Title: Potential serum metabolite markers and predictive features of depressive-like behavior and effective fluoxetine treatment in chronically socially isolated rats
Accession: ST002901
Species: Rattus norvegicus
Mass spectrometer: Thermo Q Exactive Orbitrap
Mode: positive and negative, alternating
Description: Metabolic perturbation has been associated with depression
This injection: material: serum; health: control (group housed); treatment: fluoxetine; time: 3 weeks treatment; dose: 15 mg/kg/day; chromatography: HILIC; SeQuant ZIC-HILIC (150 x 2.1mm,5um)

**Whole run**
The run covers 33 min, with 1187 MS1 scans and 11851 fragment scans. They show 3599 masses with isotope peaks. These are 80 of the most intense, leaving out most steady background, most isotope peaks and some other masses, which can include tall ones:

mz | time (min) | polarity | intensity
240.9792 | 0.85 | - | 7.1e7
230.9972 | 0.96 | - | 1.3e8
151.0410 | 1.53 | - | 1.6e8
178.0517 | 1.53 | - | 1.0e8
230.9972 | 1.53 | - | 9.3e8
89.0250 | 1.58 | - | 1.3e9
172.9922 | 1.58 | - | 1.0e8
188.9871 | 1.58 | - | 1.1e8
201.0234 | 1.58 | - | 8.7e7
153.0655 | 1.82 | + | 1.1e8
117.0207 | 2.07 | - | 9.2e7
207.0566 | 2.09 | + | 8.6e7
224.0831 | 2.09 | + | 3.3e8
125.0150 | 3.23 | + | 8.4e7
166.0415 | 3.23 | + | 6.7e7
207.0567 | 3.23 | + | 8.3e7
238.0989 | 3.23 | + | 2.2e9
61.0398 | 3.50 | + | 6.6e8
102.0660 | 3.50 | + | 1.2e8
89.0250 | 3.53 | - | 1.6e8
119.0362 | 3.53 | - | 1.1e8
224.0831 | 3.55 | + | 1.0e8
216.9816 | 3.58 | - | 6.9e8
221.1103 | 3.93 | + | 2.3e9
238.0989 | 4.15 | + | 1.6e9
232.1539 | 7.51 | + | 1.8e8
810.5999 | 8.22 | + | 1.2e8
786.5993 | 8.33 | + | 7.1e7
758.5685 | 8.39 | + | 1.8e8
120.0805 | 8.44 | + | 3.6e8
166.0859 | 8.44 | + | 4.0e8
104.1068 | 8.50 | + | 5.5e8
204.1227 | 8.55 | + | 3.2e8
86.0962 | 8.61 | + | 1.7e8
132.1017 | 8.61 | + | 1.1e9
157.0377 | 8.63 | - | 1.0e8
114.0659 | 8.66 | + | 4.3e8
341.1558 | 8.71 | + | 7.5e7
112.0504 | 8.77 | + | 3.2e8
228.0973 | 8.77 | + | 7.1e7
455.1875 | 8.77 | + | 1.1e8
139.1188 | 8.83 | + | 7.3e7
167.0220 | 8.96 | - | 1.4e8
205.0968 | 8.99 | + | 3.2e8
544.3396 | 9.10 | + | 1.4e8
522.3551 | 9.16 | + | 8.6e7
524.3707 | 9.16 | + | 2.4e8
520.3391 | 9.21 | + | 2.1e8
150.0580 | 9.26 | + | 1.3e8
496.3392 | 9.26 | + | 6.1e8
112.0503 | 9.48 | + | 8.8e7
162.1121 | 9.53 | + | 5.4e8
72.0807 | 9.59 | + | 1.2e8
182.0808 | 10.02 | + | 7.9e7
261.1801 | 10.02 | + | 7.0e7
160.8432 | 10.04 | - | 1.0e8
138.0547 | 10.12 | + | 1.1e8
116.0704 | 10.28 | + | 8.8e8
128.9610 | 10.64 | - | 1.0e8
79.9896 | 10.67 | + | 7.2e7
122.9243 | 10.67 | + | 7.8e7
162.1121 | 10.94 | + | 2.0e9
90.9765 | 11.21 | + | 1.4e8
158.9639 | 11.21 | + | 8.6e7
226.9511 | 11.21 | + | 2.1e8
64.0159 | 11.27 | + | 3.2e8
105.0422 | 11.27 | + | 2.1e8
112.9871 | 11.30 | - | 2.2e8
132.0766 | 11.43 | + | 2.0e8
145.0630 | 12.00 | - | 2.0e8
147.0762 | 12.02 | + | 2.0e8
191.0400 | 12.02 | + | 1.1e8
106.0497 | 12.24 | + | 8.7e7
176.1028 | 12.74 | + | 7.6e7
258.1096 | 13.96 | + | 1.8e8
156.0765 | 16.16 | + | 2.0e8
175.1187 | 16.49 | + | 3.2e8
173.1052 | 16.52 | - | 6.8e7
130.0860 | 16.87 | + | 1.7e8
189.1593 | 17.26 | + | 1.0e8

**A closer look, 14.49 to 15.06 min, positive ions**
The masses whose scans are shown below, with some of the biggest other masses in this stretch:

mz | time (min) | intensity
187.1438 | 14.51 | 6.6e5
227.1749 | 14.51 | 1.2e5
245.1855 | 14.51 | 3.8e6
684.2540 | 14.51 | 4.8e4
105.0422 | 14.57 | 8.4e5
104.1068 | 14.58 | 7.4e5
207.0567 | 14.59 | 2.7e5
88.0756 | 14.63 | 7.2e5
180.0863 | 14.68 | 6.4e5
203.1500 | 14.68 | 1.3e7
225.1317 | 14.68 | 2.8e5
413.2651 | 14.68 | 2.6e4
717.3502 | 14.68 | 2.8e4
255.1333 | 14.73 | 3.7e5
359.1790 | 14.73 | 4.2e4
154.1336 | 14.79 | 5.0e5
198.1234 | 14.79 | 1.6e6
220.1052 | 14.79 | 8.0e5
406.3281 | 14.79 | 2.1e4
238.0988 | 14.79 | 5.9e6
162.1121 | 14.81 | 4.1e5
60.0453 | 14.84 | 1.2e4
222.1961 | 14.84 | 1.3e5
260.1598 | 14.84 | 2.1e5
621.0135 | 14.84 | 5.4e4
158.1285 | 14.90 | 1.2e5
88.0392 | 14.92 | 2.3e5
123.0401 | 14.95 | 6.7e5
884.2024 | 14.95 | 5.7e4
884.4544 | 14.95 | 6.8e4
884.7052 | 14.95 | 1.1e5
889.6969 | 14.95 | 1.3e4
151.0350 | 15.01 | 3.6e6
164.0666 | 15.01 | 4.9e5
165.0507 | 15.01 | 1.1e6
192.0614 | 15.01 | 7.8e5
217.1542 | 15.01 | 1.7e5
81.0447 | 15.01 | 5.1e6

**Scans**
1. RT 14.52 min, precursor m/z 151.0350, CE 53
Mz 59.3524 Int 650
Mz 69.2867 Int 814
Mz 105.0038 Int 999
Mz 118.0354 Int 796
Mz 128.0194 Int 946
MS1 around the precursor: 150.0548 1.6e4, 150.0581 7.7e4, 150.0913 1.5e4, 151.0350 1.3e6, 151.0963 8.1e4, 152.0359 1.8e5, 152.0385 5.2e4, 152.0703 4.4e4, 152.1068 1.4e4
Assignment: Probably not a sample metabolite as such: magnesium adduct ion, MgC5H7N2O2+.

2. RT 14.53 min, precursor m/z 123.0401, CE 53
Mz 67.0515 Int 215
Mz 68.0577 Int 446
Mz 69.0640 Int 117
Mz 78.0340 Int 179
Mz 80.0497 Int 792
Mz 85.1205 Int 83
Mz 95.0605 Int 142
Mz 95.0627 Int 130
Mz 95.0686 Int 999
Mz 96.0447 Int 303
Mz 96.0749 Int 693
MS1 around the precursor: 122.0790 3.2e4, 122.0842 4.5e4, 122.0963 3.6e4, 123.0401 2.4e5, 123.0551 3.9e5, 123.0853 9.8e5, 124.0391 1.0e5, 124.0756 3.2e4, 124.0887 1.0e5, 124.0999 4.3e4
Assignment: No confident match or formula. The spectrum may be mixed.

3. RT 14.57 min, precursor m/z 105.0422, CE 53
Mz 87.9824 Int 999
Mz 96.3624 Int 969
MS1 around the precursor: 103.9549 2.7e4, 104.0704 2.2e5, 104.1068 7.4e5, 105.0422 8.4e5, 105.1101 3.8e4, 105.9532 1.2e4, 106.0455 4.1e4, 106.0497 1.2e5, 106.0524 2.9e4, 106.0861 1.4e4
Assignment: Ion formula probably C4H6N2Na+. Another ion of the same compound would help confirm this. Some main peaks are unassigned, so the spectrum may be mixed.

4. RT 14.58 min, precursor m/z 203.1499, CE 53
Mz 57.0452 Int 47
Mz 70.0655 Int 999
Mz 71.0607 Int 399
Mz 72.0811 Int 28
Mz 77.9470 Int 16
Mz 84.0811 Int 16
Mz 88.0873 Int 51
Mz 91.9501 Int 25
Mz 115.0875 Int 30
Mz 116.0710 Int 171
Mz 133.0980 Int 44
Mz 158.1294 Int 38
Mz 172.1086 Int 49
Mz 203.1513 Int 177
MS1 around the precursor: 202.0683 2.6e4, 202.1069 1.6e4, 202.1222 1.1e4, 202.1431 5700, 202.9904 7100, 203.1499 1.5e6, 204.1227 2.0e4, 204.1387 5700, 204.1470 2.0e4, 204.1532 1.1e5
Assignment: Symmetric dimethylarginine, C8H18N4O2, [M+H]+, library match (level 2). SMILES CN=C(NC)NCCCC(N)C(=O)O Could also be N,N-dimethylarginine (CN(C)C(=N)NCCCC(N)C(=O)O).
Peak formulas, by exact mass:
57.0452 C2H5N2+ loss of C6H14N2O2
70.0655 C4H8N+ loss of C4H11N3O2
71.0607 C3H7N2+ loss of C5H12N2O2
72.0811 C4H10N+ loss of C4H9N3O2
88.0873 C3H10N3+ loss of C5H9NO2
115.0875 C5H11N2O+ loss of C3H8N2O
116.0710 C5H10NO2+ loss of C3H9N3
133.0980 C5H13N2O2+ loss of C3H6N2
158.1294 C7H16N3O+ loss of CH3NO
172.1086 C7H14N3O2+ loss of CH5N
203.1513 precursor

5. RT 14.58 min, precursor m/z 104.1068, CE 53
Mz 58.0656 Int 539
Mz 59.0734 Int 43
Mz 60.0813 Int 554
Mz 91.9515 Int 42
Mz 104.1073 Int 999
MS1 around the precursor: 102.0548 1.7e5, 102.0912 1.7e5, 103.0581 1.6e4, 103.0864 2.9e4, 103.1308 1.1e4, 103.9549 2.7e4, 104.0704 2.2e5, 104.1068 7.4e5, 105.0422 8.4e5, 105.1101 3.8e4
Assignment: Tentatively Choline, C[N+](C)(C)CCO (C5H14NO, [M]+). Class: Organonitrogen compounds.
Possible structures for C5H14NO [M]+ (probability):
Choline, C[N+](C)(C)CCO: 59%
something else: 41%
Peak formulas, by exact mass:
58.0656 C3H8N+ loss of C2H6O
60.0813 C3H10N+ loss of C2H4O
104.1073 precursor

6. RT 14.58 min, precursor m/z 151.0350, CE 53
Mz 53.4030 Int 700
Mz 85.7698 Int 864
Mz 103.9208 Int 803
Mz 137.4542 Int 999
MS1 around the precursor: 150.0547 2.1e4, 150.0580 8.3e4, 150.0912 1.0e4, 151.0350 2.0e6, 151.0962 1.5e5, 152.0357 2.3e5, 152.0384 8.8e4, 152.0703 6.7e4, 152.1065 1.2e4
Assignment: Probably not a sample metabolite as such: magnesium adduct ion, MgC5H7N2O2+. This scan alone may not settle the call.

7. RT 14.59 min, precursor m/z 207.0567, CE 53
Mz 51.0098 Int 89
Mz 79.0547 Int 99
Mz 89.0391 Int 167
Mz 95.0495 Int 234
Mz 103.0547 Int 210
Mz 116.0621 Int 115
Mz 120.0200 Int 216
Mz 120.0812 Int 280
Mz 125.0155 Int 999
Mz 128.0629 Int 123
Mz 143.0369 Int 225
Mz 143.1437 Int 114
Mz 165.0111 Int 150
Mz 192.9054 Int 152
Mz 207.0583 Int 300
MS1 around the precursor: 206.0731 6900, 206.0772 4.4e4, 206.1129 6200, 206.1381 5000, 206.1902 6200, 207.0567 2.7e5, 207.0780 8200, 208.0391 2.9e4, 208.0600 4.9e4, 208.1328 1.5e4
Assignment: Losses from the precursor: C3H6 to 165.0111. Ranked ion formulas (unconfirmed): C12H12ClO+, score 0.93. If C12H12ClO+: fragments: 165.0111 C9H6ClO+, 125.0155 C7H6Cl+, 103.0547 C8H7+, 95.0495 C6H7O+, 89.0391 C7H5+, 79.0547 C6H7+.

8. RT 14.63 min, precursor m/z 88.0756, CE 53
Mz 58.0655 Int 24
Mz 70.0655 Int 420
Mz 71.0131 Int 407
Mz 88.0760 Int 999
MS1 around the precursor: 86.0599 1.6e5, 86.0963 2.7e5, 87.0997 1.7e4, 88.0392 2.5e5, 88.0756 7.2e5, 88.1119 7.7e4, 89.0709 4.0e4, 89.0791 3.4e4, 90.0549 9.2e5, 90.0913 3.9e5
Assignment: C4H10NO+; most likely C4H9NO as [M+H]+. No structure assigned.
Possible structures for C4H9NO [M+H]+ (probability):
2-(1-Aziridinyl)ethanol, OCCN1CC1: 17%
pyrrolidin-3-ol, OC1CCNC1: 6%
Morpholine, C1COCCN1: 6%
3-aminobutan-2-one, CC(=O)C(C)N: 4%
something else: 67%
Peak formulas, by exact mass:
58.0655 C3H8N+ loss of CH2O
70.0655 C4H8N+ loss of H2O
88.0760 precursor

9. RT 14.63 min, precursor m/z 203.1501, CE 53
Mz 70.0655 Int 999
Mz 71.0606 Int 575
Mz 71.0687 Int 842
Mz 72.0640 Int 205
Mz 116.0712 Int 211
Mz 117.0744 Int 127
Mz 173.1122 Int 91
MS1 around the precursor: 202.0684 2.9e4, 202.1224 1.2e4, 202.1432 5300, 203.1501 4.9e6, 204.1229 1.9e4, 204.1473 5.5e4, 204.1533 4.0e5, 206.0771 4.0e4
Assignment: C8H19N4O2+; most likely C8H18N4O2 as [M+H]+. No structure assigned. Class: Carboxylic acids and derivatives.
Possible structures for C8H18N4O2 [M+H]+ (probability):
Symmetric dimethylarginine, CN=C(NC)NCCCC(N)C(=O)O: 38%
C[N+](C)=C(N)NCCCC(N)C(=O)[O-]: 5%
something else: 57%
Peak formulas, by exact mass:
70.0655 C4H8N+ loss of C4H11N3O2
71.0606 C3H7N2+ loss of C5H12N2O2
116.0712 C5H10NO2+ loss of C3H9N3

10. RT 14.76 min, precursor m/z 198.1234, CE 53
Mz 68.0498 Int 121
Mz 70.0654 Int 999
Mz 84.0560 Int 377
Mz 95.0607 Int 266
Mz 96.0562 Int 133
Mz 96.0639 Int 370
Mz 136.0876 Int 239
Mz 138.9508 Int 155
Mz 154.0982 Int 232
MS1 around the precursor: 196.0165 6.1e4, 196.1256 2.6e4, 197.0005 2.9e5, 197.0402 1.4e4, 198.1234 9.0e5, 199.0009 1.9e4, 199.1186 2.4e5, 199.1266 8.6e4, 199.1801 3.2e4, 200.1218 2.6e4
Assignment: Ion formula C9H16N3O2+; adduct and structure open.
Peak formulas, by exact mass:
68.0498 C4H6N+ loss of C5H10N2O2
70.0654 C4H8N+ loss of C5H8N2O2
84.0560 C3H6N3+ loss of C6H10O2
95.0607 C5H7N2+ loss of C4H9NO2
96.0562 C4H6N3+ loss of C5H10O2
136.0876 C7H10N3+ loss of C2H6O2
154.0982 C7H12N3O+ loss of C2H4O

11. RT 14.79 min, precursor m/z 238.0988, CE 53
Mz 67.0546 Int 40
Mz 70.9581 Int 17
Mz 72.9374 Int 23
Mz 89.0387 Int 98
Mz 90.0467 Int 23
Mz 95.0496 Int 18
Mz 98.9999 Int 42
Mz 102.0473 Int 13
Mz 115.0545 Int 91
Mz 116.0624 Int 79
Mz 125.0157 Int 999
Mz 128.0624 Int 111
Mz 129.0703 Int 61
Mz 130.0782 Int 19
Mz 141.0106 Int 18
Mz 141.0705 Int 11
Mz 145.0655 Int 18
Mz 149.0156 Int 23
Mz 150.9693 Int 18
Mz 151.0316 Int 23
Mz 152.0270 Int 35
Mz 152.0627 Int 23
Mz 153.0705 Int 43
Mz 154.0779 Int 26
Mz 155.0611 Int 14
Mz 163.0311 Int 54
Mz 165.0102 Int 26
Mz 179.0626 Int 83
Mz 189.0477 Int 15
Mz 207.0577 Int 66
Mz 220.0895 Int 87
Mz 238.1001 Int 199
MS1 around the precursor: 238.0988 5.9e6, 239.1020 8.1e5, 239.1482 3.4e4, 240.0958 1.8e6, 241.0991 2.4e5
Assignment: Neutral formula C13H16ClNO ([M+H]+); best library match Ketamine, SMILES CNC1(c2ccccc2Cl)CCCCC1=O. A positional isomer or stereoisomer could give the same spectrum.
Peak formulas, by exact mass:
67.0546 C5H7+ loss of C8H10ClNO
89.0387 C7H5+ loss of C6H12ClNO
98.9999 C5H4Cl+ loss of C8H13NO
115.0545 C9H7+ loss of C4H10ClNO
125.0157 C7H6Cl+ chlorobenzyl
128.0624 C10H8+•
129.0703 C10H9+ loss of C3H8ClNO
141.0106 C7H6ClO+ loss of C6H11N
141.0705 C11H9+
149.0156 C9H6Cl+ loss of C4H11NO
151.0316 C9H8Cl+ loss of C4H9NO
152.0270 C8H7ClN+ loss of C5H10O
163.0311 C10H8Cl+ loss of C3H9NO
165.0102 C9H6ClO+ loss of C4H11N
238.1001 precursor

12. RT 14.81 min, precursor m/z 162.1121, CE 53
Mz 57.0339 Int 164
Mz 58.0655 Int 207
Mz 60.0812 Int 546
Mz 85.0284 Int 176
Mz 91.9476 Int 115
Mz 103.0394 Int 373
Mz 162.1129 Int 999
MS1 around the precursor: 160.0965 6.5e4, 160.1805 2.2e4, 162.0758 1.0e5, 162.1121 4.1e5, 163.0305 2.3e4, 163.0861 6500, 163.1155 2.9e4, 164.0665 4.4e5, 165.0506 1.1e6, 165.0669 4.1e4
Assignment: Ion formula C7H16NO3+; adduct and structure open.
Peak formulas, by exact mass:
57.0339 C3H5O+ loss of C4H11NO2
58.0655 C3H8N+ loss of C4H8O3
60.0812 C3H10N+ loss of C4H6O3
85.0284 C4H5O2+
103.0394 C4H7O3+ loss of C3H9N
162.1129 precursor

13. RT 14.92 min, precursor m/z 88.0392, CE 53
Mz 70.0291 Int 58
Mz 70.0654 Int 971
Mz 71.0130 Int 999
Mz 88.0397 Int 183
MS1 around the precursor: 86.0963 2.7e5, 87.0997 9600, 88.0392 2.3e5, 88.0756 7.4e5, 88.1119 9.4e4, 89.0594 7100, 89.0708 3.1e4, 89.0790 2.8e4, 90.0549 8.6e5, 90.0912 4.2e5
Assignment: Ion formula C3H6NO2+; adduct and structure open.
Peak formulas, by exact mass:
70.0291 C3H4NO+ loss of H2O
71.0130 C3H3O2+ loss of NH3
88.0397 precursor

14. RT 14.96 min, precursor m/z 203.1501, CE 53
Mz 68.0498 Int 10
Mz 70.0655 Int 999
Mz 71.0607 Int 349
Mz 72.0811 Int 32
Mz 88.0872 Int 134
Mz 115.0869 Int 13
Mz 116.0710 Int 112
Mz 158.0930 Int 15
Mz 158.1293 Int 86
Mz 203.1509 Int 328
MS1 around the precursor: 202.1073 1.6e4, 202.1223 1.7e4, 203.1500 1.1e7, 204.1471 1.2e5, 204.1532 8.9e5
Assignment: [M+H]+ of C8H18N4O2: Symmetric dimethylarginine, CN=C(NC)NCCCC(N)C(=O)O.
Possible structures for C8H18N4O2 [M+H]+ (probability):
Symmetric dimethylarginine, CN=C(NC)NCCCC(N)C(=O)O: 93%
something else: 7%
Peak formulas, by exact mass:
70.0655 C4H8N+ loss of C4H11N3O2
71.0607 C3H7N2+ loss of C5H12N2O2
88.0872 C3H10N3+ loss of C5H9NO2
116.0710 C5H10NO2+ loss of C3H9N3
158.1293 C7H16N3O+ loss of CH3NO
203.1509 precursor

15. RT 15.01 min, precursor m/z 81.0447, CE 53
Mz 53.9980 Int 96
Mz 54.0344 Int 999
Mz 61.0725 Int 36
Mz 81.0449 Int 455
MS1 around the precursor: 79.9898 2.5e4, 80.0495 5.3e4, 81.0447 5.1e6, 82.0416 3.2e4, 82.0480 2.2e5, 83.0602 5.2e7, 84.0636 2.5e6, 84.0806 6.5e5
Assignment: Ion formula C4H5N2+; adduct and structure open.
Possible structures for C4H4N2 [M+H]+ (probability):
Pyrimidine, c1cncnc1: 14%
Pyrazine, c1cnccn1: 7%
something else: 79%
Peak formulas, by exact mass:
54.0344 C3H4N+ loss of HCN
81.0449 precursor

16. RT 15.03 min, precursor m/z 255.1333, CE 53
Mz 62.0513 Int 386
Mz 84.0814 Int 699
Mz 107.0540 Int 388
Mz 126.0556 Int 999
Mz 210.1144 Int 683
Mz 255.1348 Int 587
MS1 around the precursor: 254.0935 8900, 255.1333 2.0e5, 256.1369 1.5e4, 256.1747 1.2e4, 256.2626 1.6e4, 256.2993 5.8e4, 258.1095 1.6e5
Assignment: Ion formula probably C12H19N2O4+.
Possible structures for C12H18N2O4 [M+H]+ (probability):
Pyridosine, Cc1cc(=O)c(O)cn1CCCCC(N)C(=O)O: 37%
something else: 63%
Peak formulas, by exact mass:
84.0814 C5H10N+ loss of C7H9NO4
126.0556 C6H8NO2+ loss of C6H11NO2
255.1348 precursor

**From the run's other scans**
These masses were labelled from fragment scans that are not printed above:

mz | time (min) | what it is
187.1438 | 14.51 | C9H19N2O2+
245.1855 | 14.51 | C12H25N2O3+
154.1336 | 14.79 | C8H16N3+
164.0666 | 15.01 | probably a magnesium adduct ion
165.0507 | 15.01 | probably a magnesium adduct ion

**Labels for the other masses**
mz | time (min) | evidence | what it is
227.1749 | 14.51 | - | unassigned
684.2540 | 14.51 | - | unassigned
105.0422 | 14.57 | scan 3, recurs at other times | tentatively C4H6N2Na+ (the spectrum may be mixed) (perhaps background, or a peak's tail)
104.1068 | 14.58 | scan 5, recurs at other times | tentatively Choline, C5H14NO [M]+ (perhaps background, or a peak's tail)
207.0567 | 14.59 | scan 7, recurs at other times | unassigned (perhaps background, or a peak's tail)
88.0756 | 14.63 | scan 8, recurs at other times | probably C4H9NO [M+H]+ (perhaps background, or a peak's tail)
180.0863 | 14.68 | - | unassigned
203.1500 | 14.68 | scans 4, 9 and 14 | putatively Symmetric dimethylarginine or an isomer, C8H18N4O2 [M+H]+
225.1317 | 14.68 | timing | probably [M+Na]+ of the molecule that gives 203.1500 (putatively Symmetric dimethylarginine or an isomer)
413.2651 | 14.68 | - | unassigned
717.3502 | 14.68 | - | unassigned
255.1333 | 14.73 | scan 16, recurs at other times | tentatively C12H19N2O4+ (perhaps background, or a peak's tail)
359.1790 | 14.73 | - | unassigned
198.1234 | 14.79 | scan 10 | C9H16N3O2+
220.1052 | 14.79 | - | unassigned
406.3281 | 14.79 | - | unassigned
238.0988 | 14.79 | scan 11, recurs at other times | putatively Ketamine, C13H16ClNO [M+H]+ (perhaps background, or a peak's tail)
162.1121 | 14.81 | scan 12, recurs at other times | C7H16NO3+ (perhaps background, or a peak's tail)
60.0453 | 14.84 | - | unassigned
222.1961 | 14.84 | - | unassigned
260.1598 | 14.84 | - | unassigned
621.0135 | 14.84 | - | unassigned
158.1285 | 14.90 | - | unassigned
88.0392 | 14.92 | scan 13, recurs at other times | C3H6NO2+ (perhaps background, or a peak's tail)
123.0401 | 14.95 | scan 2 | unassigned
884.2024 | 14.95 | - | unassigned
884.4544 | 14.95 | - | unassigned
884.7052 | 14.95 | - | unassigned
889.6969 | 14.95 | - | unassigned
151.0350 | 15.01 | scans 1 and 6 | probably a magnesium adduct ion
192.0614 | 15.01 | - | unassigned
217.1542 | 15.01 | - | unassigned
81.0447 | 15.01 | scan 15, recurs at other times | C4H5N2+ (perhaps background, or a peak's tail)

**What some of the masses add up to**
- At 14.68 min, 2 masses probably come from one molecule, putatively Symmetric dimethylarginine or an isomer (C8H18N4O2): 203.1500 [M+H]+ and 225.1317 [M+Na]+.